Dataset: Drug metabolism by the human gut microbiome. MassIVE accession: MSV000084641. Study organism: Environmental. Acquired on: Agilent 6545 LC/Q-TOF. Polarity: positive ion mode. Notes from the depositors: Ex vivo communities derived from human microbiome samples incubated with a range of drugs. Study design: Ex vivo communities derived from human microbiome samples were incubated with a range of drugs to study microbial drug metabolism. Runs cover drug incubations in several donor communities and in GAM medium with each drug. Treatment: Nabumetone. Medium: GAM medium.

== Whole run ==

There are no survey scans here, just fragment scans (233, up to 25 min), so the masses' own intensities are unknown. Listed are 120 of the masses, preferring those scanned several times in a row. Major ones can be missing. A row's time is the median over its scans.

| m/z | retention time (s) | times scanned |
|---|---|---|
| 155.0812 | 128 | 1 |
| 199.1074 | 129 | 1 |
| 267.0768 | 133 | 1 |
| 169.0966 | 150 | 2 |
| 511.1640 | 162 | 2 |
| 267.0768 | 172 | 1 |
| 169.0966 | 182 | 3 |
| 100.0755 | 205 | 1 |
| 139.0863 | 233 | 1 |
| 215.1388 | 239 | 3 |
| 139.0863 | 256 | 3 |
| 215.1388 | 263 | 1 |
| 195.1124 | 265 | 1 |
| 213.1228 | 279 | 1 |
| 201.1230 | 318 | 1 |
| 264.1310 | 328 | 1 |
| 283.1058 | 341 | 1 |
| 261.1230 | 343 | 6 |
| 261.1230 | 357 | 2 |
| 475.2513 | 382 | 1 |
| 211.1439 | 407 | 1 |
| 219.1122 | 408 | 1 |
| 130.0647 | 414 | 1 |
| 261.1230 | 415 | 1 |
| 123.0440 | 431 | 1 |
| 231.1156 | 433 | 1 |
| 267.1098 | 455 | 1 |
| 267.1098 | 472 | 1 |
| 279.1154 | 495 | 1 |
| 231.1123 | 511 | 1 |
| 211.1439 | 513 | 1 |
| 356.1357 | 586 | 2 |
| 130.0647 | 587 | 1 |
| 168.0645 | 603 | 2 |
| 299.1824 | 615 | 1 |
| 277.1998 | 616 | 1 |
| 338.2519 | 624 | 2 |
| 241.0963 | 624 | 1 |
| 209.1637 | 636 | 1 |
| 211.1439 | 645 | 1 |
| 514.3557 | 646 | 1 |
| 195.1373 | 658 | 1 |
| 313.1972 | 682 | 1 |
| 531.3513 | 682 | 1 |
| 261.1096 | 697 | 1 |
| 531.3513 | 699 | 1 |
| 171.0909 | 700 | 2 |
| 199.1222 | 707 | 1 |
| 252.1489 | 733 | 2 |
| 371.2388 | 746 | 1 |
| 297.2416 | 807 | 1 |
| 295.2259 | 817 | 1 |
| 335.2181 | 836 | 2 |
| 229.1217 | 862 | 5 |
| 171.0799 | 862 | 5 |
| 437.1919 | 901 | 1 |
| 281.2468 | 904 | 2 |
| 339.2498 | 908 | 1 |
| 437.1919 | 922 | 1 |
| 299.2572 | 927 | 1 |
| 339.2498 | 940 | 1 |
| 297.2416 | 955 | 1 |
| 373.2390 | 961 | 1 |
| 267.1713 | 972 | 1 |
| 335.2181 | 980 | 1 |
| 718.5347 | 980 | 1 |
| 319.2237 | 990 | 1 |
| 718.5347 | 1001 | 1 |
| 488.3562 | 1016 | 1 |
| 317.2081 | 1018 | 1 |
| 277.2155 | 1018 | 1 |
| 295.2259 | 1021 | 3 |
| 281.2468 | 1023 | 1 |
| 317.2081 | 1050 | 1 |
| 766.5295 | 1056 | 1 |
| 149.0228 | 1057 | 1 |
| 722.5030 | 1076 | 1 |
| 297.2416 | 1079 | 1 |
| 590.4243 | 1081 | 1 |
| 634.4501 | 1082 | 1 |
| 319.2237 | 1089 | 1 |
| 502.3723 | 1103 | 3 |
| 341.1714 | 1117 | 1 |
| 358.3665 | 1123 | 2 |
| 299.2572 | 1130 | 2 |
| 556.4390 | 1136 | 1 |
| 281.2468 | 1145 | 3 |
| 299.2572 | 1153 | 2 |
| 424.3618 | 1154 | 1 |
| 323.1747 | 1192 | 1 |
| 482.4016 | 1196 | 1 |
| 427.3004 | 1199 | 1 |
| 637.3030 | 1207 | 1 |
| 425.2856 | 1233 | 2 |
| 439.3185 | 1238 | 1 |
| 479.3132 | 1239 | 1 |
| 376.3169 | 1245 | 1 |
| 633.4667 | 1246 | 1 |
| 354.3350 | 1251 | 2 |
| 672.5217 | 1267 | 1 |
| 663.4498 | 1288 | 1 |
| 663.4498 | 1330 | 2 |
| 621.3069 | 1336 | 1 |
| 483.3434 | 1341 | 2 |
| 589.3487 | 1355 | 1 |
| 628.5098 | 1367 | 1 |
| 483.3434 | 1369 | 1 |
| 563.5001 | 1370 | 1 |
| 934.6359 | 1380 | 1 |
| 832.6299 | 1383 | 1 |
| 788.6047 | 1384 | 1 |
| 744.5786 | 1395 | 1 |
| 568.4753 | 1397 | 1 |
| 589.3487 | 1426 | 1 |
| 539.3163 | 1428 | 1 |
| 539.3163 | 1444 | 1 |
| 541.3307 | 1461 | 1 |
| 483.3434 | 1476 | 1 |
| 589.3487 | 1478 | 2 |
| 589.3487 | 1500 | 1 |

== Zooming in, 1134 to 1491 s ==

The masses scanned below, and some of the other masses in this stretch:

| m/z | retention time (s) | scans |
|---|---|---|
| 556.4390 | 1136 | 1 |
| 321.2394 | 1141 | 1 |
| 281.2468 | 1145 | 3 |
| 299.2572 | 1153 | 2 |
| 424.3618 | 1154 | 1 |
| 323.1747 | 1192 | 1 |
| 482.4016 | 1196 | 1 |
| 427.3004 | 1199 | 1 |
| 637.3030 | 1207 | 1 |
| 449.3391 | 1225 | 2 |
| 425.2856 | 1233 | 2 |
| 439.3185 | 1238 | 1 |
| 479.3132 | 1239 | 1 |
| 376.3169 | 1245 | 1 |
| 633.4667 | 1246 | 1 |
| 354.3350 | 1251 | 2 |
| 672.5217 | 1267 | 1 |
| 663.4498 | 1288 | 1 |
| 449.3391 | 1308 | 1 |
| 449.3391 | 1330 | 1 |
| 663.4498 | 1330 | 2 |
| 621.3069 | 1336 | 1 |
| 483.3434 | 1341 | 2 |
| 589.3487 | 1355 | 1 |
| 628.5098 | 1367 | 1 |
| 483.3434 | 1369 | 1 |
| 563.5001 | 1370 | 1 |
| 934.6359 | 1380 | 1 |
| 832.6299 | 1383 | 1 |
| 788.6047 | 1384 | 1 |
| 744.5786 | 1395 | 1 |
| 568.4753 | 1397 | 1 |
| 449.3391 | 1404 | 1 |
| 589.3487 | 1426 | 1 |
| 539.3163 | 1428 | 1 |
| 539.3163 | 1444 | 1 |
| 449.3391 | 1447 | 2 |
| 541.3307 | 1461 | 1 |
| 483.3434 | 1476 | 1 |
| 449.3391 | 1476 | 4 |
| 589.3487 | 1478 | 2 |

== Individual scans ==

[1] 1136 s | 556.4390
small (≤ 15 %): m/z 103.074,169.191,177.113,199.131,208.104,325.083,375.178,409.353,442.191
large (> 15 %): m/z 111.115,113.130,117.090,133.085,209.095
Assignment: Likely formula C28H58O9 ([M+NH4]+, ion C28H62NO9+). (p = 0.78).
Chance of each structure for C28H58O9 [M+NH4]+: 47% Octaethylene glycol monododecyl ether, CCCCCCCCCCCCOCCOCCOCCOCCOCCOCCOCCOCCO | 53% none of these
Assigned peaks: 103.074: C5H11O2+ | 117.090: C6H13O2+ | 133.085: C6H13O3+ | 177.113: C8H17O4+ | 199.131: C11H19O3+

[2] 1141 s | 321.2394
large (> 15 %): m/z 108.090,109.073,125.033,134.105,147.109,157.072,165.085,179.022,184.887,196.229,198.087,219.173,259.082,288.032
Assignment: Composition C18H34NaO3+; not identified further. Another ion of the same compound would help confirm this. Much of the strong signal is not assigned to this ion.

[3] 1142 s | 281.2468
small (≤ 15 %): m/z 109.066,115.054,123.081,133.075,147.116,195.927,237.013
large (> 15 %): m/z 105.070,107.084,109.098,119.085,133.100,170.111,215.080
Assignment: Composition C18H33O2+; not identified further. A better scan would help confirm this. (p = 0.92).
Assigned peaks: 105.070: C8H9+ | 119.085: C9H11+ | 123.081: C8H11O+ | 133.100: C10H13+ | 147.116: C11H15+

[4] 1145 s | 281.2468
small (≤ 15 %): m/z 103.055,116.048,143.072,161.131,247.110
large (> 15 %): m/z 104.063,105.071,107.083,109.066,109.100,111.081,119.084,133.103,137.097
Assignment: Composition C18H33O2+; not identified further. A better scan would help confirm this. (p = 0.93).
Assigned peaks: 105.071: C8H9+ | 109.100: C8H13+ | 111.081: C7H11O+ | 119.084: C9H11+

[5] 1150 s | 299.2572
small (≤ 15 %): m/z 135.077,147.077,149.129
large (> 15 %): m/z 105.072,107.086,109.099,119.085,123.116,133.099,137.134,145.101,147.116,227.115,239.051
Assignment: Likely formula C18H34O3 ([M+H]+, ion C18H35O3+). (p = 0.74).
Assigned peaks: 107.086: C8H11+ | 119.085: C9H11+ | 123.116: C9H15+ | 133.099: C10H13+ | 145.101: C11H13+ | 147.116: C11H15+

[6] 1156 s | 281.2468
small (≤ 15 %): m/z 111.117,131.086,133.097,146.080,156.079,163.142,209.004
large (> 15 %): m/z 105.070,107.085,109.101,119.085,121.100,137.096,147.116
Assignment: Likely formula C18H32O2 ([M+H]+, ion C18H33O2+). (p = 0.71).
Assigned peaks: 105.070: C8H9+ | 107.085: C8H11+ | 109.101: C8H13+ | 111.117: C8H15+ | 119.085: C9H11+ | 121.100: C9H13+ | 131.086: C10H11+ | 137.096: C9H13O+ | 147.116: C11H15+

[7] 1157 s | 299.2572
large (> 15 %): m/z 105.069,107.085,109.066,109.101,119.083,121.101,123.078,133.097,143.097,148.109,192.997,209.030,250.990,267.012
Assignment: Likely formula C18H34O3 ([M+H]+, ion C18H35O3+).

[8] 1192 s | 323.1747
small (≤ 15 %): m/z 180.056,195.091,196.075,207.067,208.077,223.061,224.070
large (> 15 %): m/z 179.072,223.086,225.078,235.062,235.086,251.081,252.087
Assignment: Tentatively 1-(methylamino)-4-(pentylamino)anthracene-9,10-dione, CCCCCNc1ccc(NC)c2c1C(=O)c1ccccc1C2=O or a related isomer (C20H22N2O2, [M+H]+). (p = 0.51).
Chance of each structure for C20H22N2O2 [M+H]+: 29% 1-(methylamino)-4-(pentylamino)anthracene-9,10-dione, CCCCCNc1ccc(NC)c2c1C(=O)c1ccccc1C2=O | 71% none of these
Assigned peaks: 195.091: C13H11N2+ | 196.075: C13H10NO+ | 223.086: C14H11N2O+ | 224.070: C14H10NO2+ (loss of C6H13N) | 235.086: C15H11N2O+ (loss of C5H12O) | 251.081: C15H11N2O2+ (loss of C5H12)

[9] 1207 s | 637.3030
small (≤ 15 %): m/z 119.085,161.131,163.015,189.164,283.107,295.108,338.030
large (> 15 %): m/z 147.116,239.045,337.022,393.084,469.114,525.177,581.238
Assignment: Best ion formula, uncertain: C33H51O8P2+. (p = 0.63).
Chance of each structure for C33H50O8P2 [M+H]+: 32% CC(C)(C)c1ccc(OP2(=O)OCC3(CO2)COP(=O)(Oc2ccc(C(C)(C)C)cc2C(C)(C)C)OC3)c(C(C)(C)C)c1 | 68% none of these
Assigned peaks: 119.085: C9H11+ | 147.116: C11H15+ | 161.131: C12H17+ | 163.015: C5H8O4P+ | 189.164: C14H21+ | 393.084: C15H23O8P2+ | 469.114: C21H27O8P2+ | 525.177: C25H35O8P2+ | 581.238: C29H43O8P2+ (loss of C4H8)

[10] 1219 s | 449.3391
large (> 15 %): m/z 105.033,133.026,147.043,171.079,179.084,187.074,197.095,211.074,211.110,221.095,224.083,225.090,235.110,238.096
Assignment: Likely formula C31H44O2 ([M+H]+, ion C31H45O2+). (p = 0.75).
Chance of each structure: 9% Phytonadione epoxide, (E,2S,3R)-, CC(=CCC12OC1(C)C(=O)c1ccccc1C2=O)CCCC(C)CCCC(C)CCCC(C)C as [M+H-H2O]+ | 6% CC(C=CCC(C)CCCC(C)CCCC(C)C)=CC=C1C(=O)c2ccccc2C(=O)C1C as [M+H]+ (in silico) | 3% C#CC(C)(CCCC(C)CCCC(C)CCCC(C)C)C1=C(C)C(=O)c2ccccc2C1=O as [M+H]+ | 82% none of these
Assigned peaks: 105.033: C7H5O+ | 147.043: C9H7O2+ | 171.079: C12H11O+ | 179.084: C14H11+ | 187.074: C12H11O2+ | 197.095: C14H13O+ | 211.074: C14H11O2+ | 211.110: C15H15O+ | 221.095: C16H13O+ | 225.090: C15H13O2+ | 235.110: C17H15O+

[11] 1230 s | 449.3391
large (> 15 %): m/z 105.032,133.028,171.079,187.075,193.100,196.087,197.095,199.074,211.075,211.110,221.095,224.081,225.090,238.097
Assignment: Likely formula C31H44O2 ([M+H]+, ion C31H45O2+). (p = 0.75). Class: Prenol lipids.
Chance of each structure: 9% Phytonadione epoxide, (E,2S,3R)-, CC(=CCC12OC1(C)C(=O)c1ccccc1C2=O)CCCC(C)CCCC(C)CCCC(C)C as [M+H-H2O]+ | 6% CC(C=CCC(C)CCCC(C)CCCC(C)C)=CC=C1C(=O)c2ccccc2C(=O)C1C as [M+H]+ (in silico) | 3% C#CC(C)(CCCC(C)CCCC(C)CCCC(C)C)C1=C(C)C(=O)c2ccccc2C1=O as [M+H]+ | 82% none of these
Assigned peaks: 105.032: C7H5O+ | 133.028: C8H5O2+ | 171.079: C12H11O+ | 187.075: C12H11O2+ | 193.100: C15H13+ | 197.095: C14H13O+ | 199.074: C13H11O2+ | 211.075: C14H11O2+ | 211.110: C15H15O+ | 221.095: C16H13O+ | 225.090: C15H13O2+

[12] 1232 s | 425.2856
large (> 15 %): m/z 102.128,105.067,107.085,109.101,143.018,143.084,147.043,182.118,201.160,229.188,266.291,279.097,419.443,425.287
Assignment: Low-mass fragments fit 109.101 C8H13+, 107.085 C8H11+, 102.128 C6H16N+. Formula: undetermined. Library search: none.

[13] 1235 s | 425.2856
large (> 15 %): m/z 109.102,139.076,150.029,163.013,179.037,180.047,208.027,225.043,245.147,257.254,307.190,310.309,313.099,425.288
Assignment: Low-mass fragments fit 139.076 C8H11O2+, 109.102 C8H13+. Formula: undetermined. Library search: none.

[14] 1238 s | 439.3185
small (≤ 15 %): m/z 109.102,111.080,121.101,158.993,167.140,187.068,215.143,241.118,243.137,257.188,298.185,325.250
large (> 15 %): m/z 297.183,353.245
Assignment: Best ion formula, uncertain: C29H43O3+. A better scan would help confirm this. (p = 0.60).
Assigned peaks: 109.102: C8H13+ | 111.080: C7H11O+ | 121.101: C9H13+ | 215.143: C15H19O+ | 243.137: C16H19O2+ | 257.188: C18H25O+ | 297.183: C20H25O2+ | 325.250: C23H33O+ | 353.245: C24H33O2+ (loss of C5H10O)

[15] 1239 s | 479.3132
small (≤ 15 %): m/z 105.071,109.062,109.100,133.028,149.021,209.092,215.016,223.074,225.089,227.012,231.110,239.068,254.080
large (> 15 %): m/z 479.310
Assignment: Low-mass fragments fit 105.071 C8H9+. Formula: undetermined. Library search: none.

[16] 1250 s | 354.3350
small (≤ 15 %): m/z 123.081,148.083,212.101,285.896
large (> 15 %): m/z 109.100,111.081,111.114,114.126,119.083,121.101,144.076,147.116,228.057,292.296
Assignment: Best ion formula, uncertain: C22H44NO2+. (p = 0.64).
Assigned peaks: 109.100: C8H13+ | 111.081: C7H11O+ | 114.126: C7H16N+ | 121.101: C9H13+ | 123.081: C8H11O+ | 147.116: C11H15+

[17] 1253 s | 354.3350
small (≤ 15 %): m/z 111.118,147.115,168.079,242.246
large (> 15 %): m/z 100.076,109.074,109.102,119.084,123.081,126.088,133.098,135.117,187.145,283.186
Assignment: Best ion formula, uncertain: C22H44NO2+.

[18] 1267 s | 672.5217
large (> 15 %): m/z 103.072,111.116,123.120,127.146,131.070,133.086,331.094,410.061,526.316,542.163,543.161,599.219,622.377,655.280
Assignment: Best ion formula, uncertain: C34H74NO11+. The call may need more than this one scan. Much of the strong signal is not assigned to this ion.

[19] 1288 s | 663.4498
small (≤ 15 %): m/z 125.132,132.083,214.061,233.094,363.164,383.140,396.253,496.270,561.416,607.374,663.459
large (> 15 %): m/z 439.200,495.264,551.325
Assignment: [M+H]+ of C42H63O4P; probably Tris(2,4-di-tert-butylphenyl)phosphate, CC(C)(C)c1ccc(OP(=O)(Oc2ccc(C(C)(C)C)cc2C(C)(C)C)Oc2ccc(C(C)(C)C)cc2C(C)(C)C)c(C(C)(C)C)c1 or a near isomer. (p = 0.82). Class: Organic phosphoric acids and derivatives.
Chance of each structure for C42H63O4P [M+H]+: 42% Tris(2,4-di-tert-butylphenyl)phosphate, CC(C)(C)c1ccc(OP(=O)(Oc2ccc(C(C)(C)C)cc2C(C)(C)C)Oc2ccc(C(C)(C)C)cc2C(C)(C)C)c(C(C)(C)C)c1 | 3% tris(3,5-ditert-butylphenyl) phosphate, CC(C)(C)c1cc(OP(=O)(Oc2cc(C(C)(C)C)cc(C(C)(C)C)c2)Oc2cc(C(C)(C)C)cc(C(C)(C)C)c2)cc(C(C)(C)C)c1 | 55% none of these
Assigned peaks: 383.140: C22H24O4P+ | 439.200: C26H32O4P+ | 495.264: C30H40O4P+ | 551.325: C34H48O4P+ | 663.459: C42H64O4P+ precursor

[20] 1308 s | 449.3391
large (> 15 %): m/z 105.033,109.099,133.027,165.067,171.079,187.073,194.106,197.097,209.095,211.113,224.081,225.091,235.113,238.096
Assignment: Likely formula C31H44O2 ([M+H]+, ion C31H45O2+). (p = 0.74).
Chance of each structure: 27% CC(=CCC1=C(C)C(=O)c2ccccc2C1=O)CCC=C(C)CCCC(C)CCCC(C)C as [M+H]+ | 9% Phytonadione epoxide, (E,2S,3R)-, CC(=CCC12OC1(C)C(=O)c1ccccc1C2=O)CCCC(C)CCCC(C)CCCC(C)C as [M+H-H2O]+ | 64% none of these
Assigned peaks: 105.033: C7H5O+ | 109.099: C8H13+ | 133.027: C8H5O2+ | 171.079: C12H11O+ | 187.073: C12H11O2+ | 197.097: C14H13O+ | 209.095: C15H13O+ | 211.113: C15H15O+ | 225.091: C15H13O2+ | 235.113: C17H15O+

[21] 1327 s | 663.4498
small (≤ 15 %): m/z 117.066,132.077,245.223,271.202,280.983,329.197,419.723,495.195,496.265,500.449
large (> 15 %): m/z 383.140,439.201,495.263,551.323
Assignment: Formula: undetermined. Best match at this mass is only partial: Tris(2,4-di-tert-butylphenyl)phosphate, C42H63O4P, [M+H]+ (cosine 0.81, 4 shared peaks).

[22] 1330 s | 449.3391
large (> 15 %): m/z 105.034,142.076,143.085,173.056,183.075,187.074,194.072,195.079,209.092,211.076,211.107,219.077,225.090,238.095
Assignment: Best ion formula, uncertain: C31H45O2+. A better scan would help confirm this. (p = 0.81).
Chance of each structure: 7% Phytonadione epoxide, (E,2S,3R)-, CC(=CCC12OC1(C)C(=O)c1ccccc1C2=O)CCCC(C)CCCC(C)CCCC(C)C as [M+H-H2O]+ | 4% CC(C=CCC(C)CCCC(C)CCCC(C)C)=CC=C1C(=O)c2ccccc2C(=O)C1C as [M+H]+ (in silico) | 89% none of these
Assigned peaks: 105.034: C7H5O+ | 143.085: C11H11+ | 187.074: C12H11O2+ | 195.079: C14H11O+ | 211.076: C14H11O2+ | 225.090: C15H13O2+

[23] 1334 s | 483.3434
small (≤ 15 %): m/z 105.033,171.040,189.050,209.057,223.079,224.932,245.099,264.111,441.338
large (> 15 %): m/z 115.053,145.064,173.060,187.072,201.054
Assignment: Best ion formula, uncertain: C31H47O4+. A better scan would help confirm this. (p = 0.80).
Assigned peaks: 105.033: C7H5O+ | 115.053: C9H7+ | 145.064: C10H9O+ | 173.060: C11H9O2+ | 201.054: C12H9O3+ | 209.057: C14H9O2+ | 441.338: C29H45O3+ (loss of C2H2O)

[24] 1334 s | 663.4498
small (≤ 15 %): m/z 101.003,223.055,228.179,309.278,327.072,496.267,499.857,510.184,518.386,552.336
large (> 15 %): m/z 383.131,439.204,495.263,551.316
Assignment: Likely Tris(2,4-di-tert-butylphenyl)phosphate, CC(C)(C)c1ccc(OP(=O)(Oc2ccc(C(C)(C)C)cc2C(C)(C)C)Oc2ccc(C(C)(C)C)cc2C(C)(C)C)c(C(C)(C)C)c1 (C42H63O4P, [M+H]+). A better scan would help confirm this. (p = 0.79).
Chance of each structure for C42H63O4P [M+H]+: 79% Tris(2,4-di-tert-butylphenyl)phosphate, CC(C)(C)c1ccc(OP(=O)(Oc2ccc(C(C)(C)C)cc2C(C)(C)C)Oc2ccc(C(C)(C)C)cc2C(C)(C)C)c(C(C)(C)C)c1 | 3% tris(3,5-ditert-butylphenyl) phosphate, CC(C)(C)c1cc(OP(=O)(Oc2cc(C(C)(C)C)cc(C(C)(C)C)c2)Oc2cc(C(C)(C)C)cc(C(C)(C)C)c2)cc(C(C)(C)C)c1 | 18% none of these
Assigned peaks: 439.204: C26H32O4P+ | 495.263: C30H40O4P+

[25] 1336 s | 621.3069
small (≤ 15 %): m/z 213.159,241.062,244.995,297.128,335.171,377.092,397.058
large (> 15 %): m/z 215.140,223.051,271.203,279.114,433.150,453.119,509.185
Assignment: Likely formula C33H50O7P2 ([M+H]+, ion C33H51O7P2+). (p = 0.91).
Assigned peaks: 215.140: C15H19O+ | 223.051: C11H12O3P+ | 241.062: C11H14O4P+ | 244.995: C5H11O7P2+ | 271.203: C19H27O+ | 297.128: C22H17O+ | 335.171: C12H33O6P2+ | 377.092: C15H23O7P2+ | 397.058: C17H19O7P2+ | 433.150: C19H31O7P2+ | 453.119: C21H27O7P2+ | 509.185: C25H35O7P2+

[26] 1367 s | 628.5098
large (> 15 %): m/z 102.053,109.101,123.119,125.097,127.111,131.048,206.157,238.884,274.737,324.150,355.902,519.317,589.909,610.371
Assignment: Low-mass fragments fit 125.097 C8H13O+, 109.101 C8H13+. Formula: undetermined. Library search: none.

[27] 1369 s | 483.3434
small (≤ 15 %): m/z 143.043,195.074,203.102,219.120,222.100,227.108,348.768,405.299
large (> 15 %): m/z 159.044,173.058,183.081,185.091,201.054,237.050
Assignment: Best ion formula, uncertain: C31H47O4+. A better scan would help confirm this. (p = 0.75).
Assigned peaks: 159.044: C10H7O2+ | 173.058: C11H9O2+ | 183.081: C13H11O+ | 201.054: C12H9O3+ | 227.108: C15H15O2+ | 405.299: C25H41O4+ (loss of C6H6)

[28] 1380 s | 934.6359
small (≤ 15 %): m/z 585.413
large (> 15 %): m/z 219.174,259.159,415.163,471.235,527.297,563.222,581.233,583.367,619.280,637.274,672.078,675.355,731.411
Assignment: Likely the lipid PI 40:3 (C49H89O13P, [M+NH4]+). (p = 0.75).
Assigned peaks: 219.174: C15H23O+ | 527.297: C24H48O10P+ | 581.233: C25H42O13P+

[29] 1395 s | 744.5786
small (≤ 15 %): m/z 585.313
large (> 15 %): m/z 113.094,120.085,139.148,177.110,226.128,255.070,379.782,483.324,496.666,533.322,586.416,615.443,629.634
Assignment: Best ion formula, uncertain: C38H82NO12+. A better scan would help confirm this.

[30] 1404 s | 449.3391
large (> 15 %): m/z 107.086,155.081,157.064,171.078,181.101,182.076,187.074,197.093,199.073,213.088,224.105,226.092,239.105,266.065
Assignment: Best ion formula, uncertain: C31H45O2+. A better scan would help confirm this. Much of the strong signal is not assigned to this ion.

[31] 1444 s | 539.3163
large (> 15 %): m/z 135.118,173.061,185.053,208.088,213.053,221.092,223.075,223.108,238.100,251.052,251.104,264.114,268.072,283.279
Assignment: Low-mass fragments fit 135.118 C10H15+. Formula: undetermined. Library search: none.

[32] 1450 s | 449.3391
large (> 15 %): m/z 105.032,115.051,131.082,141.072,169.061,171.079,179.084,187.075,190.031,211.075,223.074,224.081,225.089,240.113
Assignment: Best ion formula, uncertain: C31H45O2+. A better scan would help confirm this. (p = 0.62).
Assigned peaks: 105.032: C7H5O+ | 171.079: C12H11O+ | 179.084: C14H11+ | 187.075: C12H11O2+ | 211.075: C14H11O2+ | 223.074: C15H11O2+ | 225.089: C15H13O2+

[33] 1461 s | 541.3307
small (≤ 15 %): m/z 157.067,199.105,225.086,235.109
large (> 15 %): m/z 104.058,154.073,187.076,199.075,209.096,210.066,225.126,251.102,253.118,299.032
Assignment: Ranked ion formulas (unconfirmed): C28H49N2O6S+ 0.17. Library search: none.

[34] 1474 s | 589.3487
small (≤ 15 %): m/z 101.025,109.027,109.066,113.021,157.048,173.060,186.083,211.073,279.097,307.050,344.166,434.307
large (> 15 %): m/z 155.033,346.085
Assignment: Low-mass fragments fit 109.066 C7H9O+. Formula: undetermined. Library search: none.

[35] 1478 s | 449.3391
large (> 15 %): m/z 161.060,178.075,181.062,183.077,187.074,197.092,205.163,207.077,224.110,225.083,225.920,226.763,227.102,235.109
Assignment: Ranked ion formulas (unconfirmed): C24H50O5P+ 0.16. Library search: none.

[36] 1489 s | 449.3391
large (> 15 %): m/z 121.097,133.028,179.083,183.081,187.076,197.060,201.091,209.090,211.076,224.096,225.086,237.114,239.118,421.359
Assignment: Best ion formula, uncertain: C31H45O2+. A better scan would help confirm this. Much of the strong signal is not assigned to this ion.

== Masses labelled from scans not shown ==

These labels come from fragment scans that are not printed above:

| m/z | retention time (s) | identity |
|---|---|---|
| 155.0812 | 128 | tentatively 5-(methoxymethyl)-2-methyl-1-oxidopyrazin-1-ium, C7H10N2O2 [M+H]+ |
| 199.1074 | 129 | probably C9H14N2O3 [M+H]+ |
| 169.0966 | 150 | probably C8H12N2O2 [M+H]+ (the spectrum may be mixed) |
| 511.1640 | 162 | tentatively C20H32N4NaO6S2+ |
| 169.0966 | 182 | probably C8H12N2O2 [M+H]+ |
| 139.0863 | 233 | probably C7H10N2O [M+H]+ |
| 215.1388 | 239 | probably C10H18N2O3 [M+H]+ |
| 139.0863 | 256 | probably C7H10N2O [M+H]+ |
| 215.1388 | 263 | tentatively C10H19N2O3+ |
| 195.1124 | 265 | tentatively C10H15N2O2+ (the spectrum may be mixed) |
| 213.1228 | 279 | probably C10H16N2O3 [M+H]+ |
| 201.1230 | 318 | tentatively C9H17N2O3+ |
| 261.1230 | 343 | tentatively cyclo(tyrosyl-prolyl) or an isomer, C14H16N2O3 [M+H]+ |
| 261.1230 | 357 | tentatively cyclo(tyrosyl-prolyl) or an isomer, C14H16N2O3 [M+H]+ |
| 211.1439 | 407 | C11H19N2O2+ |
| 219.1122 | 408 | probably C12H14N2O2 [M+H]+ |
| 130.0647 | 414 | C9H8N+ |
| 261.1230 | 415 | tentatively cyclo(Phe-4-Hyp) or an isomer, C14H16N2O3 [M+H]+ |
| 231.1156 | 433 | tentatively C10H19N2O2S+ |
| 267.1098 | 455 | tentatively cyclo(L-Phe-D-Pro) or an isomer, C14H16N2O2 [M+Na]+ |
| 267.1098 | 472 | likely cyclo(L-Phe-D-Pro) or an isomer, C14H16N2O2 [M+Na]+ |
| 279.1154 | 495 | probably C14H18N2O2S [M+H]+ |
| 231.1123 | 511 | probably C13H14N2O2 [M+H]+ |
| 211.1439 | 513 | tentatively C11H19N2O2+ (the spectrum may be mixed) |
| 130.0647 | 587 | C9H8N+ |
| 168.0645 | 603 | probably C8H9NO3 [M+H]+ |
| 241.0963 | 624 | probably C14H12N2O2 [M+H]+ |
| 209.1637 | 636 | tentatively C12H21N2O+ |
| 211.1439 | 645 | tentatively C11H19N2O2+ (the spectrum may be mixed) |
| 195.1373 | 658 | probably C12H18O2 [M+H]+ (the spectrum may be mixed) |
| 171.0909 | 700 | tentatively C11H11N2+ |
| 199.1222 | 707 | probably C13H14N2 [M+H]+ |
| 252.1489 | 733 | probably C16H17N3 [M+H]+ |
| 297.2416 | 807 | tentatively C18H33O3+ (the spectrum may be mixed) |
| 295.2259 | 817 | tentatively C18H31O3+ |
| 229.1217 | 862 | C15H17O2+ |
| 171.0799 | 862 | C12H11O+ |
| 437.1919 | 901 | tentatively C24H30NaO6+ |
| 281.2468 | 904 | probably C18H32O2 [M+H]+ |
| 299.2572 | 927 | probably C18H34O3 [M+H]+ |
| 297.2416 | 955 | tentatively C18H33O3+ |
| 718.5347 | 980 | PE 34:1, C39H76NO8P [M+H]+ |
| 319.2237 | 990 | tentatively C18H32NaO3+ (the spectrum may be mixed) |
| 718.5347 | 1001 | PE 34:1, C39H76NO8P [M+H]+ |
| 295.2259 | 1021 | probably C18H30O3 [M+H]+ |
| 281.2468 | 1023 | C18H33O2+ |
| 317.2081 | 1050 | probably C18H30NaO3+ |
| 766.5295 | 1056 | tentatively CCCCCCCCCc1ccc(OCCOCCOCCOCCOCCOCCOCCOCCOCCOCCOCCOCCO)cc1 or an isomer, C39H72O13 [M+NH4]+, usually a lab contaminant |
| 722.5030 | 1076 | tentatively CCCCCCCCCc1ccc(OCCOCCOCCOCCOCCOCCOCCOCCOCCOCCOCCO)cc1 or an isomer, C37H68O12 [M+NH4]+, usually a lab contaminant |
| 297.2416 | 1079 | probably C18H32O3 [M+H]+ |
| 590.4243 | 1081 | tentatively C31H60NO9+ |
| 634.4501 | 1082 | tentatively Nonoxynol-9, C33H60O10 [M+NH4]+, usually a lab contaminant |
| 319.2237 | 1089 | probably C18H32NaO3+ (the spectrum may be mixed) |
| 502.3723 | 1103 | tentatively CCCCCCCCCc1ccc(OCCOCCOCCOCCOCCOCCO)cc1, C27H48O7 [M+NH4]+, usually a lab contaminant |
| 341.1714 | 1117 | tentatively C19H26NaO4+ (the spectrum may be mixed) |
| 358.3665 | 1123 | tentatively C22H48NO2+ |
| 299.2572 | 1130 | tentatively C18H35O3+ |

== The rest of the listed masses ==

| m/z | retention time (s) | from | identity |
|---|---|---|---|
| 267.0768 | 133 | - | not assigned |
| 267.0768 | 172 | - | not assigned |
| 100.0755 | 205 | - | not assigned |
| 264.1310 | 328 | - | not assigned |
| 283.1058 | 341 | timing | probably [M+Na]+ of the molecule that gives 261.1230 (tentatively cyclo(tyrosyl-prolyl) or an isomer) |
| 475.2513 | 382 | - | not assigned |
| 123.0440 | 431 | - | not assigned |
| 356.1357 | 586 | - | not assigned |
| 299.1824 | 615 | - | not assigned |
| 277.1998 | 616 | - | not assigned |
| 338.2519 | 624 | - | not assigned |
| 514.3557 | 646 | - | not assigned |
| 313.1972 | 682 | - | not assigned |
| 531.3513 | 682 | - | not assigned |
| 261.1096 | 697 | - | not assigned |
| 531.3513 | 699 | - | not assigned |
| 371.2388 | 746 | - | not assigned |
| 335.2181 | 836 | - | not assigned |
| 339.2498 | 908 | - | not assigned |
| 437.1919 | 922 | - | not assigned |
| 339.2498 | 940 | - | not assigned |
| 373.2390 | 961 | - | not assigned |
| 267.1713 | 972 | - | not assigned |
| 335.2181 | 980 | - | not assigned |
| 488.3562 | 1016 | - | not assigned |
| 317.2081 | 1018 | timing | probably [M+Na]+ of the molecule that gives 295.2259 (C18H30O3) |
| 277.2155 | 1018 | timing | probably [M+H-H2O]+ of the molecule that gives 295.2259 (C18H30O3) |
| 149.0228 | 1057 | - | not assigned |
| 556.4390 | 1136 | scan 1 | probably C28H58O9 [M+NH4]+ |
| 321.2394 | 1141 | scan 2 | probably C18H34NaO3+ (the spectrum may be mixed) |
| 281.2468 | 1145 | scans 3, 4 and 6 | probably C18H32O2 [M+H]+ |
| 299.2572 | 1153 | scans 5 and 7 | probably C18H34O3 [M+H]+ |
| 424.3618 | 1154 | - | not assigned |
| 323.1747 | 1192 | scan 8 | tentatively 1-(methylamino)-4-(pentylamino)anthracene-9,10-dione or an isomer, C20H22N2O2 [M+H]+ |
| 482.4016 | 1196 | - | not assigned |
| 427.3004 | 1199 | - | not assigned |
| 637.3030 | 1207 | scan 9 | tentatively C33H51O8P2+ |
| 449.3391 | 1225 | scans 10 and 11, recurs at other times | probably C31H44O2 [M+H]+ (perhaps background, or a peak's tail) |
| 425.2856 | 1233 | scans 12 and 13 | not assigned |
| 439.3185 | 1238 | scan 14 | tentatively C29H43O3+ |
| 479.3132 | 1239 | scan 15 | not assigned |
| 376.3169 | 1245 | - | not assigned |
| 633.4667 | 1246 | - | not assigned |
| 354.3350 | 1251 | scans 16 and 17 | tentatively C22H44NO2+ |
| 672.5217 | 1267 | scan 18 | tentatively C34H74NO11+ (the spectrum may be mixed) |
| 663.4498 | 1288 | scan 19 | likely Tris(2,4-di-tert-butylphenyl)phosphate or an isomer, C42H63O4P [M+H]+, usually a lab contaminant |
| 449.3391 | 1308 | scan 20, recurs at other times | probably C31H44O2 [M+H]+ (perhaps background, or a peak's tail) |
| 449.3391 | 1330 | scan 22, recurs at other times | tentatively C31H45O2+ (perhaps background, or a peak's tail) |
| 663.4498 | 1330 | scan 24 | likely Tris(2,4-di-tert-butylphenyl)phosphate, C42H63O4P [M+H]+, usually a lab contaminant |
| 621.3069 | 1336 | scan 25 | probably C33H50O7P2 [M+H]+ |
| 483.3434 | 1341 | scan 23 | tentatively C31H47O4+ |
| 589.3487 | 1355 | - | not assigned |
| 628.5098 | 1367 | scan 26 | not assigned |
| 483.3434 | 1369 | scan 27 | tentatively C31H47O4+ |
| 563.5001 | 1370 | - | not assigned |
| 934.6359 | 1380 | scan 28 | likely PI 40:3, C49H89O13P [M+NH4]+ |
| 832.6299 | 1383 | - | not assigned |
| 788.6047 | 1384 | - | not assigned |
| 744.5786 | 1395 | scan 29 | tentatively C38H82NO12+ |
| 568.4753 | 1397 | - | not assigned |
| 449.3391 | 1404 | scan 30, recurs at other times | tentatively C31H45O2+ (the spectrum may be mixed) (perhaps background, or a peak's tail) |
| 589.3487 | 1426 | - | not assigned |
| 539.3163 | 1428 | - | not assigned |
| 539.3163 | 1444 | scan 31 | not assigned |
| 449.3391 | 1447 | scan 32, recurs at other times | tentatively C31H45O2+ (perhaps background, or a peak's tail) |
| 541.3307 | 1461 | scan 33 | not assigned |
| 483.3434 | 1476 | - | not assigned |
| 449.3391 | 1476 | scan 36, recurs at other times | tentatively C31H45O2+ (the spectrum may be mixed) (perhaps background, or a peak's tail) |
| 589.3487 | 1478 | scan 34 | not assigned |
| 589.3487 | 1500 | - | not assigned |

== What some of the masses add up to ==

- At 343 s, 2 masses probably come from one molecule, tentatively cyclo(tyrosyl-prolyl) or an isomer (C14H16N2O3): 261.1230 [M+H]+ and 283.1058 [M+Na]+.
- At 1021 s, 3 masses probably come from one molecule, C18H30O3: 295.2259 [M+H]+, 317.2081 [M+Na]+ and 277.2155 [M+H-H2O]+.